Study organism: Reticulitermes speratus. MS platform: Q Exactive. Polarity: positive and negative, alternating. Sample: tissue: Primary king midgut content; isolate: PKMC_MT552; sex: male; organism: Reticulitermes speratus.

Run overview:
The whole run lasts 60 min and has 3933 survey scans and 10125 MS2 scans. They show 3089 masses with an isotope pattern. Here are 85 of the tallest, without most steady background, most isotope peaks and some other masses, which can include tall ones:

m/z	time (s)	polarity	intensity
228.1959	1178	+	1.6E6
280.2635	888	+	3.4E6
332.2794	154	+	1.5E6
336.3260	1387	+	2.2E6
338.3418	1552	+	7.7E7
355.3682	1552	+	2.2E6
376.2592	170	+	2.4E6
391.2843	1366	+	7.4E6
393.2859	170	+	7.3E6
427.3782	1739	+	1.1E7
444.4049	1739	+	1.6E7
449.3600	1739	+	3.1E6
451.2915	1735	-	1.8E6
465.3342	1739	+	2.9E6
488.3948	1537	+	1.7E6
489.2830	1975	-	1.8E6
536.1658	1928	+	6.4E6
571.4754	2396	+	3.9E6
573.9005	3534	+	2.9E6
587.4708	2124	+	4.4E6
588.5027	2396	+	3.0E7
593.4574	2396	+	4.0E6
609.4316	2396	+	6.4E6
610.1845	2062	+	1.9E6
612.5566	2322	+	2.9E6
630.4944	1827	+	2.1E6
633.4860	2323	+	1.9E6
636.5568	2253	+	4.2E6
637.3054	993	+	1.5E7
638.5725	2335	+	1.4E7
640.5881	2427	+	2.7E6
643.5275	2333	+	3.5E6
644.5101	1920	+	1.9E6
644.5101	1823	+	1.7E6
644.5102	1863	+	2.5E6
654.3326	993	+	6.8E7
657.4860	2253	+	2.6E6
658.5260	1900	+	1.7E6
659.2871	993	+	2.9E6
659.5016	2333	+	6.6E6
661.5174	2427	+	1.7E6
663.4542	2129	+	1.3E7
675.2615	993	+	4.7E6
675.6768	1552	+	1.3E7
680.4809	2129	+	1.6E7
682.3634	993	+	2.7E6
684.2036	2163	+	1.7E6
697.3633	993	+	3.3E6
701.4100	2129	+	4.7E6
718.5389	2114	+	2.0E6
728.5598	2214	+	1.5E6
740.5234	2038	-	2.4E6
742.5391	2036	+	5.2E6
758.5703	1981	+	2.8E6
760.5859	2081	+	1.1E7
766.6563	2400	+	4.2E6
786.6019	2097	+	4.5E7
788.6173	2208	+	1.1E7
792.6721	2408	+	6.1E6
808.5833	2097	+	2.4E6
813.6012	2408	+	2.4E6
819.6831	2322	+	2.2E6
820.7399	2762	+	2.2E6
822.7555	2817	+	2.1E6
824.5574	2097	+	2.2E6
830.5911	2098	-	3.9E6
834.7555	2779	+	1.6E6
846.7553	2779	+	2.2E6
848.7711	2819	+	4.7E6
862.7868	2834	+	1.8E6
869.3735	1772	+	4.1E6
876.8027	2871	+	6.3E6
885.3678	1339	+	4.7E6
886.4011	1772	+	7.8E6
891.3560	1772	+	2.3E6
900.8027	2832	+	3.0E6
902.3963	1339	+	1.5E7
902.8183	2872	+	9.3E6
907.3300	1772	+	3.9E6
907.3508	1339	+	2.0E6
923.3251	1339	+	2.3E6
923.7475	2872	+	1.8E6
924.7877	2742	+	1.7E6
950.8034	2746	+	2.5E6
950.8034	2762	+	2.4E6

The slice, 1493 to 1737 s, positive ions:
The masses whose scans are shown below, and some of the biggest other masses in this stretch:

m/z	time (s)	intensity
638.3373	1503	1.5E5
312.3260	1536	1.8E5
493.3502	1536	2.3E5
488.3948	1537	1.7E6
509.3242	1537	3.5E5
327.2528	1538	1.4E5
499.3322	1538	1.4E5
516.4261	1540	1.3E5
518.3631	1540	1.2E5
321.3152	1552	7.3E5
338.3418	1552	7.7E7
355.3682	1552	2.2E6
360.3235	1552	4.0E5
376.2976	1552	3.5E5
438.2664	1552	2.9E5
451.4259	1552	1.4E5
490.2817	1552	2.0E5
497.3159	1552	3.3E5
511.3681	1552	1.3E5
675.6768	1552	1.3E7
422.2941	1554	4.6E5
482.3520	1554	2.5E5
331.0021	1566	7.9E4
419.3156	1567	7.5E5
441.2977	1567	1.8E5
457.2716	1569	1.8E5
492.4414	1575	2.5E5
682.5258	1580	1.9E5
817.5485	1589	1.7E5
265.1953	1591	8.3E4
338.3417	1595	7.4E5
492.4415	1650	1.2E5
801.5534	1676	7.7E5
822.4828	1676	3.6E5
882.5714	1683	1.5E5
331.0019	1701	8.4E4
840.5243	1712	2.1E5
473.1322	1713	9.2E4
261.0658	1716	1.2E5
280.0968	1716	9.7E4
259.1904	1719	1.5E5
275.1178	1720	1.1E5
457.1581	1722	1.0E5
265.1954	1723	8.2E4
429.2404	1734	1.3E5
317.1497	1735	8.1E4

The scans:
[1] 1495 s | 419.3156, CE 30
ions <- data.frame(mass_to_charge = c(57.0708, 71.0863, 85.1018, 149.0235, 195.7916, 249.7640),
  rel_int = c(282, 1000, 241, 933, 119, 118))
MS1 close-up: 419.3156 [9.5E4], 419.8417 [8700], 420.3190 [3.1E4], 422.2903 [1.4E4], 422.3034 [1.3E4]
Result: Ion C26H43O4+, likely [M+H]+ of C26H42O4; structure open.
Annotated peaks: 57.0708: C4H9+ | 71.0863: C5H11+ | 85.1018: C6H13+ | 149.0235: C8H5O3+

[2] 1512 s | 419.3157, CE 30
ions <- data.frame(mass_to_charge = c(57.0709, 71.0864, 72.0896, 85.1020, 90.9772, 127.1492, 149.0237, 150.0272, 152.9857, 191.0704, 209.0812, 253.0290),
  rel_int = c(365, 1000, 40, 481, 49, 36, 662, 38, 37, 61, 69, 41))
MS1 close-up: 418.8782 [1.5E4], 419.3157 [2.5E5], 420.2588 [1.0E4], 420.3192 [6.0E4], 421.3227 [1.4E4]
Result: Ion C26H43O4+, likely [M+H]+ of C26H42O4; structure open. Likely class: Benzene and substituted derivatives.
Annotated peaks: 57.0709: C4H9+ | 71.0864: C5H11+ | 85.1020: C6H13+ | 149.0237: C8H5O3+ | 191.0704: C11H11O3+ | 209.0812: C11H13O4+

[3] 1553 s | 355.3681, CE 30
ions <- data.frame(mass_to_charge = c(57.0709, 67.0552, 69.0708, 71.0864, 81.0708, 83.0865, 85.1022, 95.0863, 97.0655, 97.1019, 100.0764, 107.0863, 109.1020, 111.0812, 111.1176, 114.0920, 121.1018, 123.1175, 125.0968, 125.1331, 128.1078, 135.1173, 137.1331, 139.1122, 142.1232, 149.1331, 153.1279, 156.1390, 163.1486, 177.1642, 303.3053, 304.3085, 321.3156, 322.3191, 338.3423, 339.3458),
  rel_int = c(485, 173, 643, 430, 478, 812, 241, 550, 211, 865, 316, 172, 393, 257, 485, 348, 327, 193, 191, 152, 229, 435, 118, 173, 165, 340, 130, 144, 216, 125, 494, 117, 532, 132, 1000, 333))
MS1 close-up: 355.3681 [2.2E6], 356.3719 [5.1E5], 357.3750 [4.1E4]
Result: Tentatively the lipid FA 22:1 amide (C22H43NO, [M+NH4]+).
Annotated peaks: 57.0709: C4H9+ | 67.0552: C5H7+ | 69.0708: C5H9+ | 71.0864: C5H11+ | 81.0708: C6H9+ | 83.0865: C6H11+ | 85.1022: C6H13+ | 95.0863: C7H11+ | 97.0655: C6H9O+ | 97.1019: C7H13+ | 100.0764: C5H10NO+ | 107.0863: C8H11+ | 109.1020: C8H13+ | 111.0812: C7H11O+ | 111.1176: C8H15+ | 114.0920: C6H12NO+ | 121.1018: C9H13+ | 123.1175: C9H15+ | 125.0968: C8H13O+ | 125.1331: C9H17+ | 128.1078: C7H14NO+ | 135.1173: C10H15+ | 137.1331: C10H17+ | 139.1122: C9H15O+ | 142.1232: C8H16NO+ | 149.1331: C11H17+ | 153.1279: C10H17O+ | 156.1390: C9H18NO+ | 163.1486: C12H19+ | 177.1642: C13H21+ | 338.3423: C22H44NO+

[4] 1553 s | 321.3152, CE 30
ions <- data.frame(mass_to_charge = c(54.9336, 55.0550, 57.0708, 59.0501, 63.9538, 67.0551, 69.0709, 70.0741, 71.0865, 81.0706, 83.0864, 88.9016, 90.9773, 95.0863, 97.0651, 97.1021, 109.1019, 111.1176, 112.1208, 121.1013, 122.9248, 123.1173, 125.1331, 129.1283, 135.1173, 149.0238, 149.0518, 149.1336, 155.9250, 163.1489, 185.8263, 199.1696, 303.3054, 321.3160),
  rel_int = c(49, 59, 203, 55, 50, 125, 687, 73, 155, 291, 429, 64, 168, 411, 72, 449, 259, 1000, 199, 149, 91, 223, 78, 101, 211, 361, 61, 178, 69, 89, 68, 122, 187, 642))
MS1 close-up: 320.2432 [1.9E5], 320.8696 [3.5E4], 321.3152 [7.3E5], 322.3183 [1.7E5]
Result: Appears at about the same time as scan 3, and together they fit one molecule, C22H43NO, as [M+NH4]+ there and [M+H-NH3]+ here. The ion is then C22H41O+.
Annotated peaks: 55.0550: C4H7+ | 57.0708: C4H9+ | 59.0501: C3H7O+ | 67.0551: C5H7+ | 69.0709: C5H9+ | 71.0865: C5H11+ | 81.0706: C6H9+ | 83.0864: C6H11+ | 95.0863: C7H11+ | 97.0651: C6H9O+ | 97.1021: C7H13+ | 109.1019: C8H13+ | 111.1176: C8H15+ | 121.1013: C9H13+ | 123.1173: C9H15+ | 125.1331: C9H17+ | 129.1283: C8H17O+ | 135.1173: C10H15+ | 149.1336: C11H17+ | 163.1489: C12H19+ | 303.3054: C22H39+ | 321.3160: C22H41O+ (precursor)

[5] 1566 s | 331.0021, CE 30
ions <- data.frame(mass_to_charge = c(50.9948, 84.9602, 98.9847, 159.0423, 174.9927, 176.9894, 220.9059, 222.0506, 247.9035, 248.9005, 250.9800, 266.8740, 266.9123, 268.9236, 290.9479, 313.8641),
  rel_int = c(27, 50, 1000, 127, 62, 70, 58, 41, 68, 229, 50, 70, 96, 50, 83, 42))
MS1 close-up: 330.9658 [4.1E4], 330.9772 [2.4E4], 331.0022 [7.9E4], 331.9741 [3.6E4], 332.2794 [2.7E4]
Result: Likely inorganic or metal-containing ion.

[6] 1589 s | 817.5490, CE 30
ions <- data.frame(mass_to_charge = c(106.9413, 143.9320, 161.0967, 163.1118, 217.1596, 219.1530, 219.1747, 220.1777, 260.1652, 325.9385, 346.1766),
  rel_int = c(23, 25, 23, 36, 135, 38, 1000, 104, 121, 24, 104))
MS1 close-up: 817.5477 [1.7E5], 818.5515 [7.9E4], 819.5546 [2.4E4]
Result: Ion C48H73N4O7+, likely [M+NH4]+ of C48H69N3O7; structure open.
Annotated peaks: 217.1596: C15H21O+ | 219.1747: C15H23O+ | 260.1652: C16H22NO2+ | 346.1766: C18H24N3O4+
Ranked candidates for C48H69N3O7 [M+NH4]+: CC(C)(C)c1cc(Cn2c(=O)n(Cc3cc(C(C)(C)C)c(O)c(C(C)(C)C)c3)c(=O)n(Cc3cc(C(C)(C)C)c(O)c(C(C)(C)CO)c3)c2=O)cc(C(C)(C)C)c1O (in silico): 6% | CC(C)(C)c1cc(Cn2c(=O)n(Cc3cc(C(C)(C)C)c(O)c(C(C)(C)C)c3)c(=O)n(C(O)c3cc(C(C)(C)C)c(O)c(C(C)(C)C)c3)c2=O)cc(C(C)(C)C)c1O (in silico): 6% | none of these: 88%

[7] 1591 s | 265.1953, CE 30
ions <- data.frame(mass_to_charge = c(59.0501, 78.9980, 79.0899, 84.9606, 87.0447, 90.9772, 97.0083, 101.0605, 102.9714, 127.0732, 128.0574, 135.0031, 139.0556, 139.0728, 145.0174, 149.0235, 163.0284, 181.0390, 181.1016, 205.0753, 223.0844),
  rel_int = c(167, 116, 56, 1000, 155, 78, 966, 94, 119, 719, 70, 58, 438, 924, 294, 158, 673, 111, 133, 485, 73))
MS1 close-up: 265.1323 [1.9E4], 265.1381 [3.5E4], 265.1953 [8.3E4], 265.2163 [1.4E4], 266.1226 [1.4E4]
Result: No confident formula. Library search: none. The spectrum may be mixed.

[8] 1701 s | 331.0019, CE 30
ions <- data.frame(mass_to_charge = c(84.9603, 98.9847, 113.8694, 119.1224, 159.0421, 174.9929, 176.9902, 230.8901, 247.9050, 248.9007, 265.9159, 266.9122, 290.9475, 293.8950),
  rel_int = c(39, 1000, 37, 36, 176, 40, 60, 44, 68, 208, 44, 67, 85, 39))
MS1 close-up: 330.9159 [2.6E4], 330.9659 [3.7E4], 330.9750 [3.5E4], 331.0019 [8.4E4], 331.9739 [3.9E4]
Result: Likely inorganic or metal-containing ion. The spectrum may be mixed.

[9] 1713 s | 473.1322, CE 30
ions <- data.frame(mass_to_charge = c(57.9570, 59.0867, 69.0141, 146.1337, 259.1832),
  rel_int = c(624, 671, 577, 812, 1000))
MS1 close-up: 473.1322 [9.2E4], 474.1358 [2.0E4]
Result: The ion is C21H26KN2O8+. This ion alone may not settle the call. Much of the strong signal is not assigned to this ion.

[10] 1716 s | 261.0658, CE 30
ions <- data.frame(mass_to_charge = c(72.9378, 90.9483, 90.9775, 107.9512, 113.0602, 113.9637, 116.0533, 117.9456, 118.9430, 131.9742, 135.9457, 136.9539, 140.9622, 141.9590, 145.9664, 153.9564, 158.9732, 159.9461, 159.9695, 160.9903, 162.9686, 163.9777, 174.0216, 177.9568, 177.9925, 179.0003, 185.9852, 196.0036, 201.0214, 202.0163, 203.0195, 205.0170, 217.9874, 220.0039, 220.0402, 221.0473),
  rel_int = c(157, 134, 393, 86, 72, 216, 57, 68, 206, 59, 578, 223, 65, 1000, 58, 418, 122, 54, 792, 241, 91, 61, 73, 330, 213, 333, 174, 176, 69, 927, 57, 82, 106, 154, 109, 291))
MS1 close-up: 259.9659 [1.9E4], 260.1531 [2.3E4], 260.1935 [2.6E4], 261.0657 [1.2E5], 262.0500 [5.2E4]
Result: Likely iron adduct ion: FeC9H19NO4+.

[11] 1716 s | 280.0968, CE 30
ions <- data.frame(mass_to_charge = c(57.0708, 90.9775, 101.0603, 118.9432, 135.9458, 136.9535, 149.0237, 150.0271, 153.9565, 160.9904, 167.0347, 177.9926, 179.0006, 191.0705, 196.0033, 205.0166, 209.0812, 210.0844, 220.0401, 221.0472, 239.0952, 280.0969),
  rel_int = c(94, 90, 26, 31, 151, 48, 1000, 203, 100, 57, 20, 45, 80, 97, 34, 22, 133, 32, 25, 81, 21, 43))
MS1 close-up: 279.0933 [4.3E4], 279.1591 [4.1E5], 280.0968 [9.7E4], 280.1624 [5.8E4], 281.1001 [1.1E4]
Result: Tentative formulas, best first: C17H14NO3+ 0.69. If right, neutral C17H13NO3, [M+H]+. Assuming C17H14NO3+: fragment formulas: 191.0705 C11H11O3+, 149.0237 C8H5O3+. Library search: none.

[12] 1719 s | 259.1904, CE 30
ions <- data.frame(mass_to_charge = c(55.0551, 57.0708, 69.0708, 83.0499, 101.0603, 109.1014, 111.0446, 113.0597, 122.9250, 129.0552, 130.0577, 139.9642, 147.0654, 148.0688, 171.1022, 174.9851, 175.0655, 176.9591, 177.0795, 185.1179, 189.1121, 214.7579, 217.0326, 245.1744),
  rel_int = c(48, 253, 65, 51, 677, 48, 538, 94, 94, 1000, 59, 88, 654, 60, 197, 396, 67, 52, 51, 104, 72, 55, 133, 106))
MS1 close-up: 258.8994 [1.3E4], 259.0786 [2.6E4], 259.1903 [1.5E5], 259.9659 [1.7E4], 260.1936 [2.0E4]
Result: Tentatively dibutyladipate, CCCCOC(=O)CCCCC(=O)OCCCC (C14H26O4, [M+H]+).
Annotated peaks: 55.0551: C4H7+ | 57.0708: C4H9+ | 69.0708: C5H9+ | 83.0499: C5H7O+ | 101.0603: C5H9O2+ | 109.1014: C8H13+ | 111.0446: C6H7O2+ | 113.0597: C6H9O2+ | 129.0552: C6H9O3+ | 147.0654: C6H11O4+ | 171.1022: C9H15O3+ | 185.1179: C10H17O3+ | 189.1121: C9H17O4+ | 245.1744: C13H25O4+
Ranked candidates for C14H26O4 [M+H]+: dibutyladipate, CCCCOC(=O)CCCCC(=O)OCCCC: 54% | Diisobutyl adipate, CC(C)COC(=O)CCCCC(=O)OCC(C)C: 19% | none of these: 27%

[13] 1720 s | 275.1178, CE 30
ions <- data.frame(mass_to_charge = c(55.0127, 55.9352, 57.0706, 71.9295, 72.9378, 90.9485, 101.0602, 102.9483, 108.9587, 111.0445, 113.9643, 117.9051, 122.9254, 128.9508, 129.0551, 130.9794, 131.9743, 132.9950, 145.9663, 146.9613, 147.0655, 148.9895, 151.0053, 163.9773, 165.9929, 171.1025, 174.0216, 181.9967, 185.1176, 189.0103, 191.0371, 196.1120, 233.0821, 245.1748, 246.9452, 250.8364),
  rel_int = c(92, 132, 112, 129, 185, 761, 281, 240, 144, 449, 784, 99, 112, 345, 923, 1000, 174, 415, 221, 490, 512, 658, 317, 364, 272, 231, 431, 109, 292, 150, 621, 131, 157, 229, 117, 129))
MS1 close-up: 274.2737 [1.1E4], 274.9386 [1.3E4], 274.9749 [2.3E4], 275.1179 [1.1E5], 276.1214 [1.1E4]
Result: Likely iron adduct ion: FeC11H25NO3+.

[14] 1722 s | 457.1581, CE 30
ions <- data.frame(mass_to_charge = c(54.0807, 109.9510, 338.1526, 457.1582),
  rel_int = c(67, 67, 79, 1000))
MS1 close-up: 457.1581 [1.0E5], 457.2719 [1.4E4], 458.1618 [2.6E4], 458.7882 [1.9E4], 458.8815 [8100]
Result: The ion is C21H26N2NaO8+. This ion alone may not settle the call.

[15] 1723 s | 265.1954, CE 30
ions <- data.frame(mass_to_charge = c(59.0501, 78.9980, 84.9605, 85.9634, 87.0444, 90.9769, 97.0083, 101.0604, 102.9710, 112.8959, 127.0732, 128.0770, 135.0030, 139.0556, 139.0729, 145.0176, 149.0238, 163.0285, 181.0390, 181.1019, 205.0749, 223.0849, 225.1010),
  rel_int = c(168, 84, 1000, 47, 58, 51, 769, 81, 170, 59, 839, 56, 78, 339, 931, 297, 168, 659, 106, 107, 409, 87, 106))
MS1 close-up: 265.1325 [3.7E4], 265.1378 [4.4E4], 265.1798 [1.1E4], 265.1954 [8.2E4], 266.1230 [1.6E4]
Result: No confident formula. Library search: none. The spectrum may be mixed.

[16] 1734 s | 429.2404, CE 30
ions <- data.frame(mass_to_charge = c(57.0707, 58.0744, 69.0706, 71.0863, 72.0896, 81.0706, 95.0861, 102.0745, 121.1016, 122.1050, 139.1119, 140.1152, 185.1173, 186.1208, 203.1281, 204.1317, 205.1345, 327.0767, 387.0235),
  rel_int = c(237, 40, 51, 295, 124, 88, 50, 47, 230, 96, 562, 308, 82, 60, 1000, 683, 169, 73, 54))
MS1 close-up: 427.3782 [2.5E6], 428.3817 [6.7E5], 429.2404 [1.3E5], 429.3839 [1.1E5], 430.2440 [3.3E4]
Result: No confident formula. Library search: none.

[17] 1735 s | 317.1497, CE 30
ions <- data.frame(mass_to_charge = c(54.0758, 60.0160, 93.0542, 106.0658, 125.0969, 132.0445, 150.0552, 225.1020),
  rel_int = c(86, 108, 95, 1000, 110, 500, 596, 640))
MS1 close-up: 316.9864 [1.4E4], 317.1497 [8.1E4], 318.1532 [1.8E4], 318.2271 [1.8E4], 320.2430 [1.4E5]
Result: Ion C17H21N2O4+, likely [M+H]+ of C17H20N2O4; structure open.
Annotated peaks: 93.0542: C3H9O3+ | 106.0658: C7H8N+ | 125.0969: C8H13O+ | 132.0445: C8H6NO+ | 150.0552: C8H8NO2+ | 225.1020: C14H13N2O+
Ranked candidates for C17H20N2O4 [M+H]+: Nc1ccc(Cc2ccc(NC(=O)OCC(O)CO)cc2)cc1 (in silico): 18% | none of these: 82%

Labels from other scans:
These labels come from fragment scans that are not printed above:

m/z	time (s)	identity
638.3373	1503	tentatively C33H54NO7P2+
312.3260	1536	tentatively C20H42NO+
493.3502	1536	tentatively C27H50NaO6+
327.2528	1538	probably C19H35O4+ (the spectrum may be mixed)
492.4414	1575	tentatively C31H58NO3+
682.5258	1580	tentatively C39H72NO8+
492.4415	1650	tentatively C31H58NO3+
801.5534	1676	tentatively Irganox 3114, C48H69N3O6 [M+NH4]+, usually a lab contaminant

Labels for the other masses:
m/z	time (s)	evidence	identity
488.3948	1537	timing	probably [M+NH4]+ of the molecule that gives 493.3502 (tentatively C27H50O6)
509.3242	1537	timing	probably [M+K]+ of the molecule that gives 493.3502 (tentatively C27H50O6)
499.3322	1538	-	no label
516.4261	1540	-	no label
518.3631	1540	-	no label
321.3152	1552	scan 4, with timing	probably [M+H-NH3]+ of the molecule that gives 355.3682 (tentatively FA 22:1 amide), usually a lab contaminant
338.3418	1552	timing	probably [M+H]+ of the molecule that gives 355.3682 (tentatively FA 22:1 amide), usually a lab contaminant
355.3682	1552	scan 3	tentatively FA 22:1 amide, C22H43NO [M+NH4]+, usually a lab contaminant
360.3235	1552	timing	probably [M+Na]+ of the molecule that gives 355.3682 (tentatively FA 22:1 amide), usually a lab contaminant
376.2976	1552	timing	probably [M+K]+ of the molecule that gives 355.3682 (tentatively FA 22:1 amide), usually a lab contaminant
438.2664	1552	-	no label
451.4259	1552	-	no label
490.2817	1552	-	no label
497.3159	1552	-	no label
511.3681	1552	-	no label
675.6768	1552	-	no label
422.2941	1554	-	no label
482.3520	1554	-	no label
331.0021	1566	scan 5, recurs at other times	probably an inorganic or metal-containing ion (perhaps background, or a peak's tail)
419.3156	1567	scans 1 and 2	probably C26H42O4 [M+H]+
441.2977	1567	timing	probably [M+Na]+ of the molecule that gives 419.3156 (C26H42O4)
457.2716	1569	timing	probably [M+K]+ of the molecule that gives 419.3156 (C26H42O4)
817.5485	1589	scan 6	probably C48H69N3O7 [M+NH4]+
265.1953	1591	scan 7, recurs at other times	no label (perhaps background, or a peak's tail)
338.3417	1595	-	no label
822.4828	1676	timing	probably [M+K]+ of the molecule that gives 801.5534 (tentatively Irganox 3114), usually a lab contaminant
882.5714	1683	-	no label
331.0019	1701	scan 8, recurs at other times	probably an inorganic or metal-containing ion (perhaps background, or a peak's tail)
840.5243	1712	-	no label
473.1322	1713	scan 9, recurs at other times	probably C21H26KN2O8+ (the spectrum may be mixed) (perhaps background, or a peak's tail)
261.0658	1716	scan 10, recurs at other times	probably an iron adduct ion (perhaps background, or a peak's tail)
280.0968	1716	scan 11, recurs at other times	no label (perhaps background, or a peak's tail)
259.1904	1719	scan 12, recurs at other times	tentatively dibutyladipate, C14H26O4 [M+H]+, usually a lab contaminant (perhaps background, or a peak's tail)
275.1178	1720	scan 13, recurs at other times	probably an iron adduct ion (perhaps background, or a peak's tail)
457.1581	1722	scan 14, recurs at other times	probably C21H26N2NaO8+ (perhaps background, or a peak's tail)
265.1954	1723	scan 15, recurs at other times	no label (perhaps background, or a peak's tail)
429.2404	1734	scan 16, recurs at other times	no label (perhaps background, or a peak's tail)
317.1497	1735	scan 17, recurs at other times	probably C17H20N2O4 [M+H]+ (perhaps background, or a peak's tail)

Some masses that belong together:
- At 1536 s, 3 masses probably come from one molecule, C27H50O6: 493.3502 [M+Na]+, 488.3948 [M+NH4]+ and 509.3242 [M+K]+.
- At 1552 s, 5 masses probably come from one molecule, tentatively FA 22:1 amide (C22H43NO), usually a lab contaminant: 355.3682 [M+NH4]+, 338.3418 [M+H]+, 360.3235 [M+Na]+, 376.2976 [M+K]+ and 321.3152 [M+H-NH3]+.
- At 1567 s, 3 masses probably come from one molecule, C26H42O4: 419.3156 [M+H]+, 441.2977 [M+Na]+ and 457.2716 [M+K]+.
- At 1676 s, 2 masses probably come from one molecule, tentatively Irganox 3114 (C48H69N3O6), usually a lab contaminant: 801.5534 [M+NH4]+ and 822.4828 [M+K]+.